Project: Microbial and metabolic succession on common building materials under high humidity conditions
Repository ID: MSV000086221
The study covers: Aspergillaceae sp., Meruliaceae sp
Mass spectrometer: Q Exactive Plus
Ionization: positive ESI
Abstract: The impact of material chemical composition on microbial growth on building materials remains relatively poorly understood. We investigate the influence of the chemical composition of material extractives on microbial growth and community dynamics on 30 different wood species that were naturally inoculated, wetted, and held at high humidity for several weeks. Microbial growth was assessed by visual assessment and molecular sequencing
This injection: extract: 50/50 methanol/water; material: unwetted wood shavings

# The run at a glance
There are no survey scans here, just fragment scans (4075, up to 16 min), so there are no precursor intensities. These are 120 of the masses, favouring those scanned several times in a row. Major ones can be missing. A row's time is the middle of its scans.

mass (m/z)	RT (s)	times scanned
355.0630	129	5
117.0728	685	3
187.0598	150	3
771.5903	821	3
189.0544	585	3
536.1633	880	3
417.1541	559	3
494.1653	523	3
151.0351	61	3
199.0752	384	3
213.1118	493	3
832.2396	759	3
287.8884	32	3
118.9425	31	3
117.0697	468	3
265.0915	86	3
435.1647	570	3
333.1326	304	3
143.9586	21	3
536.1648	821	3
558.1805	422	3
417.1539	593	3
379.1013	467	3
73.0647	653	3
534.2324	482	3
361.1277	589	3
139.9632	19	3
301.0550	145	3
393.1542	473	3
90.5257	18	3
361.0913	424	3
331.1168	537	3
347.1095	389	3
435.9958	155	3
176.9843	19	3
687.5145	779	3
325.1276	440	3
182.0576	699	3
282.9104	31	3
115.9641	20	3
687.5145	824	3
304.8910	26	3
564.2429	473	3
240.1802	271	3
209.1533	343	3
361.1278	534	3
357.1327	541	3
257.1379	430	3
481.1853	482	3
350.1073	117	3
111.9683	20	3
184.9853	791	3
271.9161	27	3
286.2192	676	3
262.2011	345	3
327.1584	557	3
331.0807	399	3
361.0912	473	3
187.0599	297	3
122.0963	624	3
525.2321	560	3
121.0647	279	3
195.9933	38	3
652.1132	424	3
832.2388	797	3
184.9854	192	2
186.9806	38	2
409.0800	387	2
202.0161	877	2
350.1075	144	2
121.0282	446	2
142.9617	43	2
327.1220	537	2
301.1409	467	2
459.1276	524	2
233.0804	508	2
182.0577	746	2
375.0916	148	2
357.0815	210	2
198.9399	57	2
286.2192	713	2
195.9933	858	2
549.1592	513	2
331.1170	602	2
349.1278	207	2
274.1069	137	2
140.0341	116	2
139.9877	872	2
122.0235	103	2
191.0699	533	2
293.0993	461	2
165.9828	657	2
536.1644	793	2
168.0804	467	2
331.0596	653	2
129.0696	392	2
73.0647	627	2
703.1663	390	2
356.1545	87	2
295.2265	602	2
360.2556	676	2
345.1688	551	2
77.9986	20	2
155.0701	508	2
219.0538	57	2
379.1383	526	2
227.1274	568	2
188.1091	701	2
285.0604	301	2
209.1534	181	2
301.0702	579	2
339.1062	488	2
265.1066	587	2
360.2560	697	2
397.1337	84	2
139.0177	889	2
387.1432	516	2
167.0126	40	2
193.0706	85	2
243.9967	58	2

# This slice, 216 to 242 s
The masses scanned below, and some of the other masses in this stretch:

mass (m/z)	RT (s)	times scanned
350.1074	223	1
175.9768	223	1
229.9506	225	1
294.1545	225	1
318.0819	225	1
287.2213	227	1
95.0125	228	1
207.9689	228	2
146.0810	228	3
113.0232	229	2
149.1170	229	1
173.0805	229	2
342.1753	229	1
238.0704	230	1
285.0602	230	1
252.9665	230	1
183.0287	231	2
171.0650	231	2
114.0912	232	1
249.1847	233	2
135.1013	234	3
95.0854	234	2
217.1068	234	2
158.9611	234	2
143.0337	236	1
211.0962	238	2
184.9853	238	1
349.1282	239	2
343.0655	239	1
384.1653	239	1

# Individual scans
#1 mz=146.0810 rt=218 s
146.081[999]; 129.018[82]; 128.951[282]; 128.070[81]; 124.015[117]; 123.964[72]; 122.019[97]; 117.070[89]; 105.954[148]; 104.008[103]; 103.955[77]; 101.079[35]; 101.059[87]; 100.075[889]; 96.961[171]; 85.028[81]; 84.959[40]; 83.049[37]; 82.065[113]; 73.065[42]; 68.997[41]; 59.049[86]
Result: Likely formula C6H11NO3 ([M+H]+, ion C6H12NO3+). Likely class: Carboxylic acids and derivatives.
Fragment ions: m/z 59.049 C3H7O+ (loss of C3H5NO2) | m/z 68.997 C3HO2+ | m/z 73.065 C4H9O+ (loss of C2H3NO2) | m/z 82.065 C5H8N+ (loss of CH2O2 + H2O) | m/z 83.049 C5H7O+ (loss of CH5NO2) | m/z 85.028 C4H5O2+ (loss of C2H7NO) | m/z 100.075 C5H10NO+ (loss of CH2O2) | m/z 101.059 C5H9O2+ (loss of CH3NO) | m/z 128.070 C6H10NO2+ (loss of H2O) | m/z 146.081 C6H12NO3+ precursor

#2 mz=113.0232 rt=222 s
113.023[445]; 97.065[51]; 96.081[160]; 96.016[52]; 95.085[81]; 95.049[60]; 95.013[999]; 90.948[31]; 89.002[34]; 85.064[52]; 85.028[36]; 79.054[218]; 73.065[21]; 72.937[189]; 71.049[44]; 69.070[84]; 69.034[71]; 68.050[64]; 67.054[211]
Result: Likely formula C5H4O3 ([M+H]+, ion C5H5O3+). Likely class: Furans.
Possible structures for C5H4O3 [M+H]+ (probability): 2-Furoic acid, O=C(O)c1ccco1 (0.36) | 3-Furoic acid, O=C(O)c1ccoc1 (0.03) | something else (0.61)
Fragment ions: m/z 69.034 C4H5O+ (loss of CO2) | m/z 95.013 C5H3O2+ (loss of H2O) | m/z 113.023 C5H5O3+ precursor

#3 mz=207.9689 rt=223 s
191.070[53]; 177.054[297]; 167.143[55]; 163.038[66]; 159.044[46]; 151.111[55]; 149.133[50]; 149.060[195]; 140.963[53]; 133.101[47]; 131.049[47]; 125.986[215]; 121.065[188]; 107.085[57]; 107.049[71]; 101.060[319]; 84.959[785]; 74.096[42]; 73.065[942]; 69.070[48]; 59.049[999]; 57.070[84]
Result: No annotation.

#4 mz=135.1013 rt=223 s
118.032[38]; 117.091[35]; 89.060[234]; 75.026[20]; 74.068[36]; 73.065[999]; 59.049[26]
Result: Composition C6H15O3+; not identified further.
Fragment ions: m/z 73.065 C4H9O+ (loss of C2H6O2) | m/z 89.060 C4H9O2+ (loss of C2H6O)

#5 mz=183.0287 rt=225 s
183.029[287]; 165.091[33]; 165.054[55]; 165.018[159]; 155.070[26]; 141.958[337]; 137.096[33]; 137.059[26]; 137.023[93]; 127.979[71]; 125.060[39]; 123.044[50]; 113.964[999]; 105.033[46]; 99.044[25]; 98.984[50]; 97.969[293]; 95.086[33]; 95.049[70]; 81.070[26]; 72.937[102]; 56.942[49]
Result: Tentative composition C8H7O5+. Some main peaks are unassigned, so the spectrum may be mixed.

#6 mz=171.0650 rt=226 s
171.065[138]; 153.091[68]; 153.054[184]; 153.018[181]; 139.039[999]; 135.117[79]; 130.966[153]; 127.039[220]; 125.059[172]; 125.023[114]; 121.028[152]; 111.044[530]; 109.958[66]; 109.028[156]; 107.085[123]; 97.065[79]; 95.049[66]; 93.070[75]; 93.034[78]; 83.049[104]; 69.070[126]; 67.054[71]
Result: Likely formula C8H10O4 ([M+H]+, ion C8H11O4+).
Fragment ions: m/z 67.054 C5H7+ | m/z 69.070 C5H9+ | m/z 83.049 C5H7O+ (loss of C3H4O3) | m/z 93.034 C6H5O+ (loss of C2H6O3) | m/z 93.070 C7H9+ (loss of CH2O4) | m/z 95.049 C6H7O+ (loss of C2H4O3) | m/z 97.065 C6H9O+ (loss of C2H2O3) | m/z 109.028 C6H5O2+ (loss of C2H6O2) | m/z 111.044 C6H7O2+ (loss of C2H4O2) | m/z 121.028 C7H5O2+ | m/z 125.023 C6H5O3+ (loss of C2H6O) | m/z 125.059 C7H9O2+ (loss of CH2O2) | m/z 127.039 C6H7O3+ (loss of C2H4O) | m/z 139.039 C7H7O3+ (loss of CH4O) | m/z 153.054 C8H9O3+ (loss of H2O) | m/z 171.065 C8H11O4+ precursor

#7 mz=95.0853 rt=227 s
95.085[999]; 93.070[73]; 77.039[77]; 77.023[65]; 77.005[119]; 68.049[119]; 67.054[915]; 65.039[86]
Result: Composition C7H11+; not identified further. May be an in-source fragment.
Fragment ions: m/z 65.039 C5H5+ (loss of C2H6) | m/z 67.054 C5H7+ (loss of C2H4) | m/z 95.085 C7H11+ precursor

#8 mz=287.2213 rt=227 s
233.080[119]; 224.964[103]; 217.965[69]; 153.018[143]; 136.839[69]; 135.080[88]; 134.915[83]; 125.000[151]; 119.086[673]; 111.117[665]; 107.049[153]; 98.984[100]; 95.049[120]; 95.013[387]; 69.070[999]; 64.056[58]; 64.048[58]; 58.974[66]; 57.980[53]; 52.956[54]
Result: 2,2,4-Trimethyl-1,3-pentadienol diisobutyrate, CC(C)C(=O)OCC(C)(C)C(OC(=O)C(C)C)C(C)C; C16H30O4, [M+H]+. No standard was run. Likely class: Carboxylic acids and derivatives.
Possible structures for C16H30O4 [M+H]+ (probability): 2,2,4-Trimethyl-1,3-pentadienol diisobutyrate, CC(C)C(=O)OCC(C)(C)C(OC(=O)C(C)C)C(C)C (0.91) | something else (0.09)
Fragment ions: m/z 69.070 C5H9+ | m/z 95.013 C5H3O2+ | m/z 95.049 C6H7O+ | m/z 107.049 C7H7O+ | m/z 111.117 C8H15+ | m/z 119.086 C9H11+ | m/z 135.080 C9H11O+

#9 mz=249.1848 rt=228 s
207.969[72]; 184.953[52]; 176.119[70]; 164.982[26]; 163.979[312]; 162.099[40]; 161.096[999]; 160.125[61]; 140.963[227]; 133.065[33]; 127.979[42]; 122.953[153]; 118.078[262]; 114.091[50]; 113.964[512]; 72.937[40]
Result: Composition C16H25O2+; not identified further. Likely class: Organooxygen compounds. May be an in-source fragment.
Fragment ions: m/z 118.078 C9H10+• | m/z 161.096 C11H13O+ (loss of C5H12O)

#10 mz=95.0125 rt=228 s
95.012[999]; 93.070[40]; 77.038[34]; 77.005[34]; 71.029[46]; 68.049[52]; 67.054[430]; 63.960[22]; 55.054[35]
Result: Comes out with scan 2, and the two masses fit one molecule, C5H4O3, as [M+H]+ there and [M+H-H2O]+ here. The ion is then C5H3O2+.

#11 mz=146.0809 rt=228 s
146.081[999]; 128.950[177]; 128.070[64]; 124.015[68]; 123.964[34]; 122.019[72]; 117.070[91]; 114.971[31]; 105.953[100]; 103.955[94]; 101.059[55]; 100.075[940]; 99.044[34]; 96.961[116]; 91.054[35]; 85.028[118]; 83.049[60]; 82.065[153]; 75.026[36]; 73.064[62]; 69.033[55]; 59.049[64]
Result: Likely formula C6H11NO3 ([M+H]+, ion C6H12NO3+). Likely class: Carboxylic acids and derivatives.
Fragment ions: m/z 59.049 C3H7O+ (loss of C3H5NO2) | m/z 69.033 C4H5O+ (loss of C2H7NO2) | m/z 73.064 C4H9O+ (loss of C2H3NO2) | m/z 82.065 C5H8N+ (loss of CH2O2 + H2O) | m/z 83.049 C5H7O+ (loss of CH5NO2) | m/z 85.028 C4H5O2+ (loss of C2H7NO) | m/z 100.075 C5H10NO+ (loss of CH2O2) | m/z 101.059 C5H9O2+ (loss of CH3NO) | m/z 128.070 C6H10NO2+ (loss of H2O) | m/z 146.081 C6H12NO3+ precursor

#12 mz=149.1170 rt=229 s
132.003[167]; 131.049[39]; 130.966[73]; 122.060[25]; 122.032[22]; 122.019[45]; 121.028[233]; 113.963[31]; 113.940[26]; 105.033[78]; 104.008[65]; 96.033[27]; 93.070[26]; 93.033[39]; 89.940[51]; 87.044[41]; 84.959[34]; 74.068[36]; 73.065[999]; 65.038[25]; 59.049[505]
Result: Likely formula C7H16O3 ([M+H]+, ion C7H17O3+). Likely class: Organooxygen compounds.
Fragment ions: m/z 59.049 C3H7O+ (loss of C4H10O2) | m/z 73.065 C4H9O+ (loss of C3H8O2) | m/z 87.044 C4H7O2+

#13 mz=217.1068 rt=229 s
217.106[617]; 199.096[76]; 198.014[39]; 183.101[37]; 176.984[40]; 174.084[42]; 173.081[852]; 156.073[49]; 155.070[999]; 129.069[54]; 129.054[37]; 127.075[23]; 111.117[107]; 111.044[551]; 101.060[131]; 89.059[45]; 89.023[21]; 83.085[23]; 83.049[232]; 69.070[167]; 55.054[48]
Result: Composition C10H17O5+; not identified further.
Fragment ions: m/z 55.054 C4H7+ | m/z 69.070 C5H9+ | m/z 83.049 C5H7O+ | m/z 89.059 C4H9O2+ | m/z 101.060 C5H9O2+ | m/z 111.044 C6H7O2+ | m/z 111.117 C8H15+ | m/z 155.070 C8H11O3+ (loss of C2H6O2) | m/z 173.081 C8H13O4+ (loss of C2H4O) | m/z 199.096 C10H15O4+ (loss of H2O) | m/z 217.106 C10H17O5+ precursor

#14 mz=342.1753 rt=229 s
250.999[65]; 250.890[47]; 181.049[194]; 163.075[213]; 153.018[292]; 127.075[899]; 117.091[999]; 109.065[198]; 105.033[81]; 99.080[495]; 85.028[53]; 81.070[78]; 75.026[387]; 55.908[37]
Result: Likely formula C13H24O9 ([M+NH4]+, ion C13H28NO9+).
Fragment ions: m/z 81.070 C6H9+ | m/z 85.028 C4H5O2+ | m/z 99.080 C6H11O+ | m/z 105.033 C7H5O+ | m/z 109.065 C7H9O+ | m/z 117.091 C6H13O2+ | m/z 127.075 C7H11O2+ | m/z 153.018 C7H5O4+ | m/z 163.075 C10H11O2+ | m/z 181.049 C9H9O4+

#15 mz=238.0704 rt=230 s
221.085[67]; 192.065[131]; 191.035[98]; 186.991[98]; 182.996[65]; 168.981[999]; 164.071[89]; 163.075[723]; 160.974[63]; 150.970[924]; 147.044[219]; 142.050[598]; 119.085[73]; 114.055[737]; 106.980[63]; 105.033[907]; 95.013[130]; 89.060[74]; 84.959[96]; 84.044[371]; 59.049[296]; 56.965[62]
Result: Tentative composition C11H12NO5+. The call may need more than this one scan.
Possible structures for C11H11NO5 [M+H]+ (probability): O=C(CN1C(=O)CCC1C(=O)O)c1ccco1 (0.46) | something else (0.54)
Fragment ions: m/z 59.049 C3H7O+ | m/z 84.044 C4H6NO+ | m/z 95.013 C5H3O2+ | m/z 105.033 C7H5O+ | m/z 114.055 C5H8NO2+ | m/z 119.085 C9H11+ | m/z 142.050 C6H8NO3+ (loss of C5H4O2) | m/z 147.044 C9H7O2+ (loss of C2H5NO3) | m/z 163.075 C10H11O2+ (loss of CHNO3) | m/z 164.071 C9H10NO2+ (loss of C2H2O3) | m/z 191.035 C10H7O4+ (loss of CH5NO) | m/z 192.065 C10H10NO3+ (loss of CH2O2)

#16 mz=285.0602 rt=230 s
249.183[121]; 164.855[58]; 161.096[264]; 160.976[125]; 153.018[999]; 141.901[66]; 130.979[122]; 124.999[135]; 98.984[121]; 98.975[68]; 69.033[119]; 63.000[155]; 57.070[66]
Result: Tentative composition C12H13O8+.
Possible structures for C12H14O9 [M+H-H2O]+ (probability): O=C(OCC1(O)COC(O)C1O)c1cc(O)c(O)c(O)c1 (0.12) | O=C(OC1C(O)OCC(O)C1O)c1cc(O)c(O)c(O)c1 (0.10) | O=C(OCC1OC(O)C(O)C1O)c1cc(O)c(O)c(O)c1 (in silico) (0.05) | something else (0.73)
Fragment ions: m/z 57.070 C4H9+ | m/z 69.033 C4H5O+ | m/z 153.018 C7H5O4+

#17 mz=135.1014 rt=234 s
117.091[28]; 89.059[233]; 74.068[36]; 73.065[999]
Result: Composition C6H15O3+; not identified further. Likely class: Organooxygen compounds.
Fragment ions: m/z 73.065 C4H9O+ (loss of C2H6O2) | m/z 89.059 C4H9O2+ (loss of C2H6O)

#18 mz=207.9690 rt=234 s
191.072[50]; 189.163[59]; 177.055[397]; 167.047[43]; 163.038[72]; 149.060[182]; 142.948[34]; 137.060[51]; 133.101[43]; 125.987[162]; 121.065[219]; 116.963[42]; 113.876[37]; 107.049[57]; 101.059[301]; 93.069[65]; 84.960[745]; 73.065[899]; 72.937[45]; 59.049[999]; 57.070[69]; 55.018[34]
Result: No annotation.

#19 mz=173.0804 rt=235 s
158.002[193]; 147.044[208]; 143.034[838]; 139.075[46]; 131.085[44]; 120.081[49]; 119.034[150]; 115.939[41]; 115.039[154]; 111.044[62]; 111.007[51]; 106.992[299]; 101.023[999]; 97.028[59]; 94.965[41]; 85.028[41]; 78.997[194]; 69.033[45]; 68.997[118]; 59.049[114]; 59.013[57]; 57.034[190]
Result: Tentative composition C8H13O4+.
Fragment ions: m/z 57.034 C3H5O+ | m/z 59.013 C2H3O2+ | m/z 59.049 C3H7O+ | m/z 68.997 C3HO2+ | m/z 69.033 C4H5O+ | m/z 85.028 C4H5O2+ (loss of C4H8O2) | m/z 97.028 C5H5O2+ (loss of C3H8O2) | m/z 101.023 C4H5O3+ (loss of C4H8O) | m/z 111.007 C5H3O3+ | m/z 111.044 C6H7O2+ (loss of C2H6O2) | m/z 115.039 C5H7O3+ (loss of C3H6O) | m/z 119.034 C4H7O4+ (loss of C4H6) | m/z 143.034 C6H7O4+ (loss of C2H6)

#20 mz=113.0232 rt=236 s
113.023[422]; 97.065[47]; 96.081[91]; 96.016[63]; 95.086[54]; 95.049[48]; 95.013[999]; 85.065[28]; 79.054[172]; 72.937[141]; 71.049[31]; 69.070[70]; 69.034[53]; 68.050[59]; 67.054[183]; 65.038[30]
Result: Likely formula C5H4O3 ([M+H]+, ion C5H5O3+).
Possible structures for C5H4O3 [M+H]+ (probability): 2-Furoic acid, O=C(O)c1ccco1 (0.36) | 3-Furoic acid, O=C(O)c1ccoc1 (0.03) | something else (0.61)
Fragment ions: m/z 69.034 C4H5O+ (loss of CO2) | m/z 95.013 C5H3O2+ (loss of H2O) | m/z 113.023 C5H5O3+ precursor

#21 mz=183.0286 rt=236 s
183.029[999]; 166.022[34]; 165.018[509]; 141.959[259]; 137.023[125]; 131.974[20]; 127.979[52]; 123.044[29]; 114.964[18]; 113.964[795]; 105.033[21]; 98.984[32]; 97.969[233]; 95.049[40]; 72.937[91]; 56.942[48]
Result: Tentative composition C8H7O5+.

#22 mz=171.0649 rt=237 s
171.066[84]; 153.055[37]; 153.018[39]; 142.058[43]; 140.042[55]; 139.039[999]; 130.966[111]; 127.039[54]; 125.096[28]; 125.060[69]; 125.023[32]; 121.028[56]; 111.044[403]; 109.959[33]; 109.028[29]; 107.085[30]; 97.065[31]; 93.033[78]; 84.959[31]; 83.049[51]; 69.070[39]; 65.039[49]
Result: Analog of 2,6-Dimethoxy-4-methylphenol (COc1cc(C)cc(OC)c1O); mass difference +1.9793, +O -CH2. So [M+H]+ of C8H10O4. The link is tentative.
Fragment ions: m/z 65.039 C5H5+ | m/z 83.049 C5H7O+ (loss of C3H4O3) | m/z 93.033 C6H5O+ (loss of C2H6O3) | m/z 109.028 C6H5O2+ (loss of C2H6O2) | m/z 111.044 C6H7O2+ (loss of C2H4O2) | m/z 139.039 C7H7O3+ (loss of CH4O) | m/z 171.066 C8H11O4+ precursor

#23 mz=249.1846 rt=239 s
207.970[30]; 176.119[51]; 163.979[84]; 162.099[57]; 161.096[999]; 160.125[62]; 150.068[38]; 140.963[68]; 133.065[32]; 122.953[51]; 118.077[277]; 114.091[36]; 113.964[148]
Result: Composition C16H25O2+; not identified further. Likely class: Organooxygen compounds. May be an in-source fragment.
Fragment ions: m/z 118.077 C9H10+• | m/z 161.096 C11H13O+ (loss of C5H12O)

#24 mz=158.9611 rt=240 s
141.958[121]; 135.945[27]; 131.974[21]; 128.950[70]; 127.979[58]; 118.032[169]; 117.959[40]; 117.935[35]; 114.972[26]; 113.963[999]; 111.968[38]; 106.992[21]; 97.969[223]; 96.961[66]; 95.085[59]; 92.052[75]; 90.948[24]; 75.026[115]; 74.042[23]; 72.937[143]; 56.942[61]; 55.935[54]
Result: Reads as inorganic or metal-containing ion.

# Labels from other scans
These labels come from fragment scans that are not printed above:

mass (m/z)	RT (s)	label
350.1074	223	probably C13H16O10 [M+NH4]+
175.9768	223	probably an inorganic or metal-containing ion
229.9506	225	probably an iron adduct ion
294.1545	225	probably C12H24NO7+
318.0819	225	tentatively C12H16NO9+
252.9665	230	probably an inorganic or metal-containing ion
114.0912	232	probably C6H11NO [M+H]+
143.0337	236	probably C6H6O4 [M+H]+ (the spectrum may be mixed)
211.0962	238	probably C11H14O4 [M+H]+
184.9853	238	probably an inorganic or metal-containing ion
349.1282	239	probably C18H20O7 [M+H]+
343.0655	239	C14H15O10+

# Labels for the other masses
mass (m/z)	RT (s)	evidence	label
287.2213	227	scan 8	2,2,4-Trimethyl-1,3-pentadienol diisobutyrate, C16H30O4 [M+H]+, usually a lab contaminant
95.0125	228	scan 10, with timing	probably [M+H-H2O]+ of the molecule that gives 113.0232 (C5H4O3)
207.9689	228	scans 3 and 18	unknown
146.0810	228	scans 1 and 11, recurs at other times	probably C6H11NO3 [M+H]+ (perhaps background, or a peak's tail)
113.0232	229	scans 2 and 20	probably C5H4O3 [M+H]+
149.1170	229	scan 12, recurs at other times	probably C7H16O3 [M+H]+ (perhaps background, or a peak's tail)
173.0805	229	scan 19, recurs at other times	tentatively C8H13O4+ (perhaps background, or a peak's tail)
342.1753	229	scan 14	probably C13H24O9 [M+NH4]+
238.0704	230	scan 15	tentatively C11H12NO5+
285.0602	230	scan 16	tentatively C12H13O8+
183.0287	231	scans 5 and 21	tentatively C8H7O5+ (the spectrum may be mixed)
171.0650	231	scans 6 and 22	probably C8H10O4 [M+H]+
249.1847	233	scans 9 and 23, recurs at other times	C16H25O2+ (perhaps background, or a peak's tail)
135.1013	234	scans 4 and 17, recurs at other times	C6H15O3+ (perhaps background, or a peak's tail)
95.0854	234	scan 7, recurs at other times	C7H11+ (perhaps background, or a peak's tail)
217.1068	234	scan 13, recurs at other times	C10H17O5+ (perhaps background, or a peak's tail)
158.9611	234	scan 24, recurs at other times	probably an inorganic or metal-containing ion (perhaps background, or a peak's tail)
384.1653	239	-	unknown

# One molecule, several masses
- At 229 s, 2 masses probably come from one molecule, C5H4O3: 113.0232 [M+H]+ and 95.0125 [M+H-H2O]+.